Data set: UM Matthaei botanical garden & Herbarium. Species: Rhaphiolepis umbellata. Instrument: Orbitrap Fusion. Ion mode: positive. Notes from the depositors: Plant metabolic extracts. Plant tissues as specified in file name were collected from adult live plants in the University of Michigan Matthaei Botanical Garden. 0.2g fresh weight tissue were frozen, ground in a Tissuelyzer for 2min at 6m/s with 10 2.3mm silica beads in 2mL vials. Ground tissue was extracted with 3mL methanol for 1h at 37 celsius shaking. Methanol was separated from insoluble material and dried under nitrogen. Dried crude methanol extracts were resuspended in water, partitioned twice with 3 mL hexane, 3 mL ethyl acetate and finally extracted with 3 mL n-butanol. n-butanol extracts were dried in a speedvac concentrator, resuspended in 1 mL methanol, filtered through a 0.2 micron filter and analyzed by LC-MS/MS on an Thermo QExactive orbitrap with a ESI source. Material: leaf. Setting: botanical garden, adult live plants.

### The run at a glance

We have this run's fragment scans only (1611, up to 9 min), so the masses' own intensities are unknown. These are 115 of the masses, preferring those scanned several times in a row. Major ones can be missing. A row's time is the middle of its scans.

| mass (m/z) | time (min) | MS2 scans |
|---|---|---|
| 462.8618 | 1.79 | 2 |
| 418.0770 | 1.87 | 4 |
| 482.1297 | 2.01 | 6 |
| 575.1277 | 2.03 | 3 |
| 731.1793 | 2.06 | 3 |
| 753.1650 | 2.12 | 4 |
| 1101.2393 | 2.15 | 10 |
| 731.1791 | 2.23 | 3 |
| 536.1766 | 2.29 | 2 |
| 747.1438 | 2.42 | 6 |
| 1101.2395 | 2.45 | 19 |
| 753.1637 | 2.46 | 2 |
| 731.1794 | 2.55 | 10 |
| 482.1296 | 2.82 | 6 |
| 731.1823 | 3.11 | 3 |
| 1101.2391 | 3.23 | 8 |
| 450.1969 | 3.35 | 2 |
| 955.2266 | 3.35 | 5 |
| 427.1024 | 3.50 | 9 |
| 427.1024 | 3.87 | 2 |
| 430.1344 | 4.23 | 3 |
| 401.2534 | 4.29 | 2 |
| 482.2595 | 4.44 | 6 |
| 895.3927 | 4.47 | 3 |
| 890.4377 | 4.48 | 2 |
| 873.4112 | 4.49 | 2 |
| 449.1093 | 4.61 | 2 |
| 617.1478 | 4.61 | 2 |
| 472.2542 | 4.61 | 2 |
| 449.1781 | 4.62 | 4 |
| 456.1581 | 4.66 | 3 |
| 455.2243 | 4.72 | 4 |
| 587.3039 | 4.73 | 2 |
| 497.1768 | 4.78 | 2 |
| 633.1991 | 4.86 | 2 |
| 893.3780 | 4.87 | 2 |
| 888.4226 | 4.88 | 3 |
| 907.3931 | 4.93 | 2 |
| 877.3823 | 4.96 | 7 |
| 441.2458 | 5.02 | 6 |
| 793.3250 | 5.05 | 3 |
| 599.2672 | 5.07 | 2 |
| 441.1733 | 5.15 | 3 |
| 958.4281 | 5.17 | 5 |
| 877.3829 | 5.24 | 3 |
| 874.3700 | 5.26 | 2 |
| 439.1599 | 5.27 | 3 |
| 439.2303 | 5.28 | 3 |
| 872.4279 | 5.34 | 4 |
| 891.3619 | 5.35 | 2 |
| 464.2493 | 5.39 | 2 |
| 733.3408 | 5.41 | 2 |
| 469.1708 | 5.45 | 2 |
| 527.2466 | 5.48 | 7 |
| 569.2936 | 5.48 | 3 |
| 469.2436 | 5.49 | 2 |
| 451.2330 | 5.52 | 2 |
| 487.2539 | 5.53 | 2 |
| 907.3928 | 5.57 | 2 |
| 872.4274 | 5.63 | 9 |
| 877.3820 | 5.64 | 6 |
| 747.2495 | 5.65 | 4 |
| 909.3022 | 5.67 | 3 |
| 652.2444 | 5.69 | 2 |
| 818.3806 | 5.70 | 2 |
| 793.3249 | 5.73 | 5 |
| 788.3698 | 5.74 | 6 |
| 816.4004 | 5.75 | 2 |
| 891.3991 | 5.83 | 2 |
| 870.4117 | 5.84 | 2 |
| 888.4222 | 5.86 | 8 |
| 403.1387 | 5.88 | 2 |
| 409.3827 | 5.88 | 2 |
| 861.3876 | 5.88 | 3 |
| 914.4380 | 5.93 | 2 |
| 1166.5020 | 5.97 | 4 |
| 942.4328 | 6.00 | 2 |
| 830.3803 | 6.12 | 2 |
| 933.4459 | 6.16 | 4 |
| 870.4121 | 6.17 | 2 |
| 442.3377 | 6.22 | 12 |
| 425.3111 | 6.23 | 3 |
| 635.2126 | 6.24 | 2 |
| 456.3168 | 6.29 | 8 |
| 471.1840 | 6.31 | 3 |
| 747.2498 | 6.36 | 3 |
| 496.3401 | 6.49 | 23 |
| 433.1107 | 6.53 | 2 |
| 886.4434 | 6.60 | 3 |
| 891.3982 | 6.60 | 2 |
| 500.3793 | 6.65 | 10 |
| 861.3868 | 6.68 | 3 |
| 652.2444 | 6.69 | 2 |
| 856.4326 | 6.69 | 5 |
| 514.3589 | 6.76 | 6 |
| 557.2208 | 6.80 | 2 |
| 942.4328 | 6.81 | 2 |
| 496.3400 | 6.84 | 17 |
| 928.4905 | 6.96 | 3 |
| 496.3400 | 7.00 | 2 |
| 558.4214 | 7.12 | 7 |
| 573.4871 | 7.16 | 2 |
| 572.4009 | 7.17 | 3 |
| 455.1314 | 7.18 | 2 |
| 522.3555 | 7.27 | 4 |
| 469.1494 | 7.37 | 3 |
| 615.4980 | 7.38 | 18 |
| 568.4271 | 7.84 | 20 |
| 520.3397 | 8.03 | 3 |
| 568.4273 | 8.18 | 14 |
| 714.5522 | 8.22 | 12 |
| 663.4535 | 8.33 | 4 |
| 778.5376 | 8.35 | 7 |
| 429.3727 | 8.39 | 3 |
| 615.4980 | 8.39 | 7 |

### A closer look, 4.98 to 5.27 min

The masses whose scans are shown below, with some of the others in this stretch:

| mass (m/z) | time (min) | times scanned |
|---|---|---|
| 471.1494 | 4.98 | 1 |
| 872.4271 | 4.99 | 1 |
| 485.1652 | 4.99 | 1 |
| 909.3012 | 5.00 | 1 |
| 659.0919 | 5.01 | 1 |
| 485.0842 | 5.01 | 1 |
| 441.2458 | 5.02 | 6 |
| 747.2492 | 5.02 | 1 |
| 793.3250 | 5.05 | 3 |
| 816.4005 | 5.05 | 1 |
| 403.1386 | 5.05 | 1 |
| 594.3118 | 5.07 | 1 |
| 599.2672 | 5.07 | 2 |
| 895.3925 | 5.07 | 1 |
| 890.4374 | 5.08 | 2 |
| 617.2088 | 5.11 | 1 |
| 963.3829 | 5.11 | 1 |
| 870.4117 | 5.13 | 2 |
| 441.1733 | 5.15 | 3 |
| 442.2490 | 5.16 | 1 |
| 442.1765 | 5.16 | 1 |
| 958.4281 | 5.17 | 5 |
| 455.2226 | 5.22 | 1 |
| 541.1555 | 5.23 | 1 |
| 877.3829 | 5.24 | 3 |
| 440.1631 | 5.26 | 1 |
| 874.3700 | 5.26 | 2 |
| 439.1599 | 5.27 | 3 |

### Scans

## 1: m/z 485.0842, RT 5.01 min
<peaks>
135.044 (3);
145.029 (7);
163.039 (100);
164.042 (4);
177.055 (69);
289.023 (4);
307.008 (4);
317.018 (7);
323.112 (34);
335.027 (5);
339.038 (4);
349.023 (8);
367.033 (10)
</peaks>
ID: Tentative composition C22H22KO10+. (p = 0.60).
Peak assignments: 145.029 = C9H5O2+ | 163.039 = C9H7O3+ | 177.055 = C10H9O3+ | 323.112 = C16H19O7+

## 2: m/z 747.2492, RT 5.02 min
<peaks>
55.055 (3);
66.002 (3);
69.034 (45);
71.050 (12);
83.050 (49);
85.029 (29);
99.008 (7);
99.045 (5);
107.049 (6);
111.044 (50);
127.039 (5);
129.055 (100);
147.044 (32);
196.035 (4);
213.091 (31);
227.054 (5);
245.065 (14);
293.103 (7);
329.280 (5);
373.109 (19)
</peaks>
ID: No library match. Candidate ion formulas, none certain: C36H43O17+, score 0.85. The first would be C36H42O17 as [M+H]+. If C36H43O17+: peaks explained: 373.109 C23H17O5+, 293.103 C15H17O6+, 245.065 C10H13O7+, 213.091 C14H13O2+, 147.044 C9H7O2+, 129.055 C6H9O3+, 127.039 C6H7O3+, 111.044 C6H7O2+, 107.049 C7H7O+, 99.045 C5H7O2+, 99.008 C4H3O3+, 85.029 C4H5O2+, 83.050 C5H7O+, 71.050 C4H7O+, 69.034 C4H5O+.

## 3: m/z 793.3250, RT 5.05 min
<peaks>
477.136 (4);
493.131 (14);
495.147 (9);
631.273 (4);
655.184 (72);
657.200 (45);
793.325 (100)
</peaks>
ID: Likely formula C37H54O17 ([M+Na]+, ion C37H54NaO17+). (p = 0.94).
Peak assignments: 477.136 = C21H26NaO11+ | 493.131 = C21H26NaO12+ | 495.147 = C21H28NaO12+ | 631.273 = C31H44NaO12+ | 655.184 = C27H36NaO17+ | 657.200 = C27H38NaO17+ | 793.325 = precursor

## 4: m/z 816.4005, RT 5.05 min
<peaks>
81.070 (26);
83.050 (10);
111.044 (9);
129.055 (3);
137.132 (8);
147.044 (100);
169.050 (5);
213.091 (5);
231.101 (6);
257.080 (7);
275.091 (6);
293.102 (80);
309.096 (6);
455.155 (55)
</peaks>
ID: Likely formula C39H58O17 ([M+NH4]+, ion C39H62NO17+). (p = 0.97).
Peak assignments: 81.070 = C6H9+ | 83.050 = C5H7O+ | 111.044 = C6H7O2+ | 137.132 = C10H17+ | 147.044 = C9H7O2+ | 169.050 = C8H9O4+ | 213.091 = C14H13O2+ | 231.101 = C14H15O3+ | 257.080 = C15H13O4+ | 275.091 = C15H15O5+ | 293.102 = C15H17O6+ | 309.096 = C15H17O7+ | 455.155 = C21H27O11+

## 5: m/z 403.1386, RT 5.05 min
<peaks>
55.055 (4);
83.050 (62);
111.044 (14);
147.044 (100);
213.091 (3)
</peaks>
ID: Likely formula C21H22O8 ([M+H]+, ion C21H23O8+). (p = 0.74).
Peak assignments: 83.050 = C5H7O+ | 111.044 = C6H7O2+ | 147.044 = C9H7O2+

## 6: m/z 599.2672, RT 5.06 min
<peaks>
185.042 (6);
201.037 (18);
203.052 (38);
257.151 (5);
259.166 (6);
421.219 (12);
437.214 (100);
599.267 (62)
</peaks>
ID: Likely formula C27H44O13 ([M+Na]+, ion C27H44NaO13+). (p = 0.99).
Peak assignments: 185.042 = C6H10NaO5+ | 201.037 = C6H10NaO6+ | 203.052 = C6H12NaO6+ | 257.151 = C15H22NaO2+ | 259.166 = C15H24NaO2+ | 421.219 = C21H34NaO7+ | 437.214 = C21H34NaO8+ | 599.267 = precursor

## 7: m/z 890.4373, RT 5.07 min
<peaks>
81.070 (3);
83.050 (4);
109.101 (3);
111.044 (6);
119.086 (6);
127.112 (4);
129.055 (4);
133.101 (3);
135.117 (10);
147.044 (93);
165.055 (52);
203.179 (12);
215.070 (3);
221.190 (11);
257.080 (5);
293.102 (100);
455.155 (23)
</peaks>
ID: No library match. No formula scored well. Fragments with one fitting formula: 135.117 C10H15+, 119.086 C9H11+.

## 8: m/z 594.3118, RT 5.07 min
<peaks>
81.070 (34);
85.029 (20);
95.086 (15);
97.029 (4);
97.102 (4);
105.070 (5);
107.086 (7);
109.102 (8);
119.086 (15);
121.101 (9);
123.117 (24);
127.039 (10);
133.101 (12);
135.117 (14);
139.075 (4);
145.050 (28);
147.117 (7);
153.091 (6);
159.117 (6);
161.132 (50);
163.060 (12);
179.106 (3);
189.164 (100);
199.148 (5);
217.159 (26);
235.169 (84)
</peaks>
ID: Appears at about the same time as scan 6, and the two masses fit one molecule, C27H44O13, as [M+Na]+ there and [M+NH4]+ here. That would make the ion C27H48NO13+.
Peak assignments: 81.070 = C6H9+ | 85.029 = C4H5O2+ | 95.086 = C7H11+ | 105.070 = C8H9+ | 107.086 = C8H11+ | 109.102 = C8H13+ | 119.086 = C9H11+ | 121.101 = C9H13+ | 123.117 = C9H15+ | 127.039 = C6H7O3+ | 133.101 = C10H13+ | 135.117 = C10H15+ | 145.050 = C6H9O4+ | 147.117 = C11H15+ | 153.091 = C9H13O2+ | 159.117 = C12H15+ | 161.132 = C12H17+ | 163.060 = C6H11O5+ | 189.164 = C14H21+ | 199.148 = C15H19+ | 217.159 = C15H21O+ | 235.169 = C15H23O2+

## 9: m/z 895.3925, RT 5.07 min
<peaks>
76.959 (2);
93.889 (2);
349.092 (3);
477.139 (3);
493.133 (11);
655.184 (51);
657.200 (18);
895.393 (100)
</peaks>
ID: Tentative composition C42H64NaO19+. Another ion of the same compound would help confirm this. (p = 0.69).
Peak assignments: 655.184 = C27H36NaO17+ | 657.200 = C27H38NaO17+ | 895.393 = precursor

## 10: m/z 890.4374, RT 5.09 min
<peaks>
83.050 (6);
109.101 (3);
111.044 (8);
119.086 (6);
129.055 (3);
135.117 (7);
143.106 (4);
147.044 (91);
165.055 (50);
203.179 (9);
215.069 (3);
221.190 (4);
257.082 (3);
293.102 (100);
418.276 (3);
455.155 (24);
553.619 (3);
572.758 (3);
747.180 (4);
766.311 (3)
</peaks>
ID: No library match. No formula scored well. Fragments with one fitting formula: 135.117 C10H15+, 119.086 C9H11+, 111.044 C6H7O2+, 83.050 C5H7O+.

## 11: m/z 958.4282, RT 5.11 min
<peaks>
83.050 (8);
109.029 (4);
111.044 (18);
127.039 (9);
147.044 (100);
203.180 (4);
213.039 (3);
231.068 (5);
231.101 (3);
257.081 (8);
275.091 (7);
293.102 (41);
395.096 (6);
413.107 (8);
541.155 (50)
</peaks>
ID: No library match. No formula scored well. Fragments with one fitting formula: 111.044 C6H7O2+, 83.050 C5H7O+.

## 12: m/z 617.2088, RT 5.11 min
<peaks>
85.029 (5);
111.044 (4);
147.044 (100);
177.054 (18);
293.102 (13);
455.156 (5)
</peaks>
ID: Tentative composition C27H37O16+. (p = 0.79).
Peak assignments: 85.029 = C4H5O2+ | 147.044 = C9H7O2+ | 177.054 = C10H9O3+ | 293.102 = C15H17O6+ | 455.156 = C21H27O11+

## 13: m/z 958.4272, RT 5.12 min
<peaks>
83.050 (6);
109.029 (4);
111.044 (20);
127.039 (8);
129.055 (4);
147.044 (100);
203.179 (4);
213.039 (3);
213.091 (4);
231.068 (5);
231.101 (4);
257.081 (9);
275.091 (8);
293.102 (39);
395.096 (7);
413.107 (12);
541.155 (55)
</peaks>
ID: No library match. No formula scored well. Fragments with one fitting formula: 111.044 C6H7O2+, 83.050 C5H7O+.

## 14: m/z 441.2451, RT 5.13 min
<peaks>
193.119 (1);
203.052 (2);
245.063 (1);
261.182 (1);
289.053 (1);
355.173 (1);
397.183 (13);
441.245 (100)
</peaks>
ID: Likely formula C21H38O8 ([M+Na]+, ion C21H38NaO8+). (p = 0.87).
Peak assignments: 193.119 = C10H18NaO2+ | 203.052 = C6H12NaO6+ | 245.063 = C8H14NaO7+ | 355.173 = C16H28NaO7+ (loss of C5H10O) | 397.183 = C18H30NaO8+ (loss of C3H8) | 441.245 = precursor

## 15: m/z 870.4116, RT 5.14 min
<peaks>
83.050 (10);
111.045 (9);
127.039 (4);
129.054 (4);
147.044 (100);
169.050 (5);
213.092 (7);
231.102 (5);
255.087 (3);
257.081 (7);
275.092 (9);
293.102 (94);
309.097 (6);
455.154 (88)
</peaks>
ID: Likely formula C42H60O18 ([M+NH4]+, ion C42H64NO18+). (p = 0.96).
Peak assignments: 83.050 = C5H7O+ | 111.045 = C6H7O2+ | 147.044 = C9H7O2+ | 169.050 = C8H9O4+ | 213.092 = C14H13O2+ | 231.102 = C14H15O3+ | 257.081 = C15H13O4+ | 275.092 = C15H15O5+ | 293.102 = C15H17O6+ | 309.097 = C15H17O7+ | 455.154 = C21H27O11+

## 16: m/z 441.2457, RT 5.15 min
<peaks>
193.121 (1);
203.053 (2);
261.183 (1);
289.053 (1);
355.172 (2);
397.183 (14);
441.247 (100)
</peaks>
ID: Likely formula C21H38O8 ([M+Na]+, ion C21H38NaO8+). (p = 0.87).
Peak assignments: 203.053 = C6H12NaO6+ | 261.183 = C15H26NaO2+ | 355.172 = C16H28NaO7+ (loss of C5H10O) | 397.183 = C18H30NaO8+ (loss of C3H8) | 441.247 = precursor

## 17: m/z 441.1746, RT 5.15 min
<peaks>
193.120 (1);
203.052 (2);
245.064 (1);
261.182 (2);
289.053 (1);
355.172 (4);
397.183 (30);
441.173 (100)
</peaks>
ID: Likely formula C19H30O10 ([M+Na]+, ion C19H30NaO10+). (p = 0.99).
Peak assignments: 203.052 = C6H12NaO6+ | 261.182 = C15H26NaO2+ | 289.053 = C9H14NaO9+ | 355.172 = C16H28NaO7+ (loss of C3H2O3) | 397.183 = C18H30NaO8+ (loss of CO2) | 441.173 = precursor

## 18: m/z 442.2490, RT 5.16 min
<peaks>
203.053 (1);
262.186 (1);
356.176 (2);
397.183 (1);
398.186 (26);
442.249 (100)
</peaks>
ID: Tentative composition C21H38NaO8+. The selected precursor is its M+1 isotope peak.

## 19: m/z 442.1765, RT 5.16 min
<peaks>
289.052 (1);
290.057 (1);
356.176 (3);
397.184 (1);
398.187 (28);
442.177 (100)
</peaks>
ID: Ion formula C19H30NaO10+; adduct and structure open. The selected precursor is its M+1 isotope peak.

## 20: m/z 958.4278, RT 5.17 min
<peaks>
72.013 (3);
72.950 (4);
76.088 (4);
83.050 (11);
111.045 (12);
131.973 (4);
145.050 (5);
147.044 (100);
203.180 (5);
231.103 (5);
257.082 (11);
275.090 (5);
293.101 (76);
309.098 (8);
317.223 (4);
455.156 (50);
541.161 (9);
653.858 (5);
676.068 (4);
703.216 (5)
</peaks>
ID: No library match. No formula scored well. Fragments with one fitting formula: 111.045 C6H7O2+, 83.050 C5H7O+.

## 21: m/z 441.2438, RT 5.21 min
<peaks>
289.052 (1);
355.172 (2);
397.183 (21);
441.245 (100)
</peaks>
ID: Likely formula C21H38O8 ([M+Na]+, ion C21H38NaO8+). (p = 0.87).
Peak assignments: 397.183 = C18H30NaO8+ (loss of C3H8) | 441.245 = precursor

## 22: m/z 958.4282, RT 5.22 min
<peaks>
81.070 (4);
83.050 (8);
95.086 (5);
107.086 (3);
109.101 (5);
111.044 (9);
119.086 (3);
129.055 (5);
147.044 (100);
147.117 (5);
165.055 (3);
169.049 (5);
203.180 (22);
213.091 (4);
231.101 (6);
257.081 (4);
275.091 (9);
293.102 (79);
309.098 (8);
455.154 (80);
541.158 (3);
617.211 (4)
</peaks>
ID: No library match. No formula scored well. Fragments with one fitting formula: 111.044 C6H7O2+, 109.101 C8H13+, 83.050 C5H7O+.

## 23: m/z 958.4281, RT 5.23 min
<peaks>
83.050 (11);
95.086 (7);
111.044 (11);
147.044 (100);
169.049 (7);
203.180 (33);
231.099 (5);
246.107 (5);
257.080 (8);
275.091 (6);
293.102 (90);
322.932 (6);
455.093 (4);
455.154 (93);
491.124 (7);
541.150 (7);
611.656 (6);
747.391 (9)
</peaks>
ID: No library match. No formula scored well. Fragments with one fitting formula: 111.044 C6H7O2+, 95.086 C7H11+, 83.050 C5H7O+.

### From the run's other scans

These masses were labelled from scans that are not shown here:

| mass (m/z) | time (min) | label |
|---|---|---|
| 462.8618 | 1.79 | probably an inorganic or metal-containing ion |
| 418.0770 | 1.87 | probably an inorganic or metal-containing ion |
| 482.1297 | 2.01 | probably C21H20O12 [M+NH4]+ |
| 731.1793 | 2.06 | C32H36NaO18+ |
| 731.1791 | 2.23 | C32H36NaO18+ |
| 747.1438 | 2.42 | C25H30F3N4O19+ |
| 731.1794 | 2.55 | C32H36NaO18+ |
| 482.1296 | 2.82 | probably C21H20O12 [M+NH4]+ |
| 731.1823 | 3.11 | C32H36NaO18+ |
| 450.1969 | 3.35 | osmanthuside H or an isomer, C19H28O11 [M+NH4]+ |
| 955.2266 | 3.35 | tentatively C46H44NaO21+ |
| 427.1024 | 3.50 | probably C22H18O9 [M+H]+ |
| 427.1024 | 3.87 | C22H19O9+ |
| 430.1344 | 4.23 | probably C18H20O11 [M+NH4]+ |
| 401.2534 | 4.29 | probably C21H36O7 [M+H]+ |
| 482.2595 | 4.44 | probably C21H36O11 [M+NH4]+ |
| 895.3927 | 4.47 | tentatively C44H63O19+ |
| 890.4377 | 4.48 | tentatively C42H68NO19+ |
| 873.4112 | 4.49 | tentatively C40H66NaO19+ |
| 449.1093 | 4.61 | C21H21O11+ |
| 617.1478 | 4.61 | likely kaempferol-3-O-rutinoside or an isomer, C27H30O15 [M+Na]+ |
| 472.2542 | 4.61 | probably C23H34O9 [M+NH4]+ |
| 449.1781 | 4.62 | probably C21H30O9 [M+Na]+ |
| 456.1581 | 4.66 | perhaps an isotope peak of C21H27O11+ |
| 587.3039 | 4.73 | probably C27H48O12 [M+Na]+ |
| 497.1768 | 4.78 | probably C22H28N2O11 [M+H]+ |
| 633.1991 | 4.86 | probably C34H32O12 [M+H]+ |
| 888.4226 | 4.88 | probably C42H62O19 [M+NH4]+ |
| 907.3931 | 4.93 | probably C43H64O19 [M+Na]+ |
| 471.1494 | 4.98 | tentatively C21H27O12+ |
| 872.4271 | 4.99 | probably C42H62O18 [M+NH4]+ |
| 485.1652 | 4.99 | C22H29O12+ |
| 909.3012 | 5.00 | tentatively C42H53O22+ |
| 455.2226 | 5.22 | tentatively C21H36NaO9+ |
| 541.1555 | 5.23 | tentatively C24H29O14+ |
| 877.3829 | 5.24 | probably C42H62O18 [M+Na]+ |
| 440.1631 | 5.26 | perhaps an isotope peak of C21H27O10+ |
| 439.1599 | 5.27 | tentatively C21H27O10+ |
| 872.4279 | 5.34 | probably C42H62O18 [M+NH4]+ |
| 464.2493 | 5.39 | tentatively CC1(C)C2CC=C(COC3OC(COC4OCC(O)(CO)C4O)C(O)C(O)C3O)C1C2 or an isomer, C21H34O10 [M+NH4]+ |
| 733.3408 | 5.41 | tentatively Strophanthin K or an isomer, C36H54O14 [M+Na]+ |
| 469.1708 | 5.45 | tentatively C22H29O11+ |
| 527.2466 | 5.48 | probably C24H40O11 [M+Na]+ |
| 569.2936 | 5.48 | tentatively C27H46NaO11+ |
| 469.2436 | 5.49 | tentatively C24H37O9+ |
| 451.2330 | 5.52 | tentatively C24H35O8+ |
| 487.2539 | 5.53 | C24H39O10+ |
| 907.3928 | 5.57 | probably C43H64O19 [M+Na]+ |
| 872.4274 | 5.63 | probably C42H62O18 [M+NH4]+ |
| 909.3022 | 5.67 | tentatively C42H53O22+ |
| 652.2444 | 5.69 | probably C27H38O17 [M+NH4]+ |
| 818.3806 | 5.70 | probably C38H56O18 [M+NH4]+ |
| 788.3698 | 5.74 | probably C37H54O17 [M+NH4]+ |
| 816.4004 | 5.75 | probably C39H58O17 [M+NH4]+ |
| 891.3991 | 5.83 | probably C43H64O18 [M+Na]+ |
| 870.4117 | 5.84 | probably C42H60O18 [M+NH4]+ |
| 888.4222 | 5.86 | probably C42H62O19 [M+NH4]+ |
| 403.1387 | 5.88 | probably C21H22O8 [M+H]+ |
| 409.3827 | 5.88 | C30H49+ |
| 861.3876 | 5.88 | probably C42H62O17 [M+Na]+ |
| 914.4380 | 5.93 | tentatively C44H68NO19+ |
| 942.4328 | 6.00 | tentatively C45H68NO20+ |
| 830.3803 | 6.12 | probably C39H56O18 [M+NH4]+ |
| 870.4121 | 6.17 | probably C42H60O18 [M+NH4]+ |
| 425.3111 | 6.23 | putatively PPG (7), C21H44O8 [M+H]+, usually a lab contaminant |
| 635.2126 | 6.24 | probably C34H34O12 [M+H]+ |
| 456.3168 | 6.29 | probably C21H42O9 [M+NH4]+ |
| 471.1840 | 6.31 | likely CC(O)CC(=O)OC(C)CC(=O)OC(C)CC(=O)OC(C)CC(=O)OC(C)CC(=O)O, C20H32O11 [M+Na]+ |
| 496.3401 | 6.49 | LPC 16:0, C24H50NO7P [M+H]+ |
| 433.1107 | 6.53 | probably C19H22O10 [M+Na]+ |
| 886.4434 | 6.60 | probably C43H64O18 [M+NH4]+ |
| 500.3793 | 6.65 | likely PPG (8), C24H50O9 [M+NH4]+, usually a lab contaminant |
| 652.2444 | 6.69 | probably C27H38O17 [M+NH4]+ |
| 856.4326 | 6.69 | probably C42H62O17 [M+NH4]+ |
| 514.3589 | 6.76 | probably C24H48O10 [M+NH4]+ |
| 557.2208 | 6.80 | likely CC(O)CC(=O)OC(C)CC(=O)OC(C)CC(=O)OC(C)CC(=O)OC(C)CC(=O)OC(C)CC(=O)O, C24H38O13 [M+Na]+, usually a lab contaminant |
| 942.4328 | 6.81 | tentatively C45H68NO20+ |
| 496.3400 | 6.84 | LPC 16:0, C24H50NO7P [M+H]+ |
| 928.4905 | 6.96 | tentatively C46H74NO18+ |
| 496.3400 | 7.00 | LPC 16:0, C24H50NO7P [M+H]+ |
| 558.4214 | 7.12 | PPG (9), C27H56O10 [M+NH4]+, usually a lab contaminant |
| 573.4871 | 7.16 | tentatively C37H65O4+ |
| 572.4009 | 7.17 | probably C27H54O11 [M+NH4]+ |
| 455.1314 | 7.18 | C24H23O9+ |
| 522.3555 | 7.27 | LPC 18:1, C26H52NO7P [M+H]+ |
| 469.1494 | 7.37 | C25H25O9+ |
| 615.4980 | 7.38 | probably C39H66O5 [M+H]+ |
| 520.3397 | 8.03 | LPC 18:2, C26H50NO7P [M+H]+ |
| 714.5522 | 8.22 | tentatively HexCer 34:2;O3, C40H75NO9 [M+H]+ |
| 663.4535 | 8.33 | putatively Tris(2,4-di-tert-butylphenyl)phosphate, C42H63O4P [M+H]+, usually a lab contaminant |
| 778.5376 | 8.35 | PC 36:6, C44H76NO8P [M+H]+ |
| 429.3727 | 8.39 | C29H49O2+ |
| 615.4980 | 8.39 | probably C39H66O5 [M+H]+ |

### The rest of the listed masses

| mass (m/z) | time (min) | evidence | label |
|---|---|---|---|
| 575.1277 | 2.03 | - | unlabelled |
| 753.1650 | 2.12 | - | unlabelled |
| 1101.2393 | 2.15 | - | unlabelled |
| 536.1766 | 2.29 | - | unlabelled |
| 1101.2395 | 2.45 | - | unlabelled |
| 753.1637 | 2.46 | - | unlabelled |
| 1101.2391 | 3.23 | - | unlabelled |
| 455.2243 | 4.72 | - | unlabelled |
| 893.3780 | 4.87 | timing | probably [M+Na]+ of the molecule that gives 888.4226 (C42H62O19) |
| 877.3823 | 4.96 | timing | probably [M+Na]+ of the molecule that gives 872.4271 (C42H62O18) |
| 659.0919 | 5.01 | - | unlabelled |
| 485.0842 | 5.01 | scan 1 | tentatively C22H22KO10+ |
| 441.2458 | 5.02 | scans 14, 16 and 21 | probably C21H38O8 [M+Na]+ |
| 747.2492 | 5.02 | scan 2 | unlabelled |
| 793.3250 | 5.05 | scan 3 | probably C37H54O17 [M+Na]+ |
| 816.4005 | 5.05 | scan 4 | probably C39H58O17 [M+NH4]+ |
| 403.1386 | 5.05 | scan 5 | probably C21H22O8 [M+H]+ |
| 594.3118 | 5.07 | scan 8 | probably C27H44O13 [M+NH4]+ |
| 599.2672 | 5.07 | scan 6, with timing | probably [M+Na]+ of the molecule that gives 594.3118 (C27H44O13) |
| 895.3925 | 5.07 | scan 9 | tentatively C42H64NaO19+ |
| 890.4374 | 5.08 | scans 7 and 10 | unlabelled |
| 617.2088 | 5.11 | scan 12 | tentatively C27H37O16+ |
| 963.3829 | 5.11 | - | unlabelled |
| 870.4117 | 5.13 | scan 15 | probably C42H60O18 [M+NH4]+ |
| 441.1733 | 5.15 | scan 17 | probably C19H30O10 [M+Na]+ |
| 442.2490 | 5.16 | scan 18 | perhaps an isotope peak of C21H38NaO8+ |
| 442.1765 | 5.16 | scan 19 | perhaps an isotope peak of C19H30NaO10+ |
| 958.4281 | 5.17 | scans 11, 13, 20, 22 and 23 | unlabelled |
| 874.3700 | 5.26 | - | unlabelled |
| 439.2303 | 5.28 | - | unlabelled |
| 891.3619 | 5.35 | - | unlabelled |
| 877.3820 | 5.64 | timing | probably [M+Na]+ of the molecule that gives 872.4274 (C42H62O18) |
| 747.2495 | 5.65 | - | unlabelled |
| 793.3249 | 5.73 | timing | probably [M+Na]+ of the molecule that gives 788.3698 (C37H54O17) |
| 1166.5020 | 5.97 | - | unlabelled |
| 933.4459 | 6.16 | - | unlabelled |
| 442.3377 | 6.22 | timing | probably [M+NH4]+ of the molecule that gives 425.3111 (putatively PPG (7)), usually a lab contaminant |
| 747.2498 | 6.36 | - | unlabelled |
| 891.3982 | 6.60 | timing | probably [M+Na]+ of the molecule that gives 886.4434 (C43H64O18) |
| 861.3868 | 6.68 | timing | probably [M+Na]+ of the molecule that gives 856.4326 (C42H62O17) |
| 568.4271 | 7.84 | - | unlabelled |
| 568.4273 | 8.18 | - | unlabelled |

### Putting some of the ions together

- At 4.88 min, 2 masses probably come from one molecule, C42H62O19: 888.4226 [M+NH4]+ and 893.3780 [M+Na]+.
- At 4.99 min, 2 masses probably come from one molecule, C42H62O18: 872.4271 [M+NH4]+ and 877.3823 [M+Na]+.
- At 5.07 min, 2 masses probably come from one molecule, C27H44O13: 594.3118 [M+NH4]+ and 599.2672 [M+Na]+.
- At 5.63 min, 2 masses probably come from one molecule, C42H62O18: 872.4274 [M+NH4]+ and 877.3820 [M+Na]+.
- At 5.74 min, 2 masses probably come from one molecule, C37H54O17: 788.3698 [M+NH4]+ and 793.3249 [M+Na]+.
- At 6.23 min, 2 masses probably come from one molecule, putatively PPG (7) (C21H44O8), usually a lab contaminant: 425.3111 [M+H]+ and 442.3377 [M+NH4]+.
- At 6.60 min, 2 masses probably come from one molecule, C43H64O18: 886.4434 [M+NH4]+ and 891.3982 [M+Na]+.
- At 6.69 min, 2 masses probably come from one molecule, C42H62O17: 856.4326 [M+NH4]+ and 861.3868 [M+Na]+.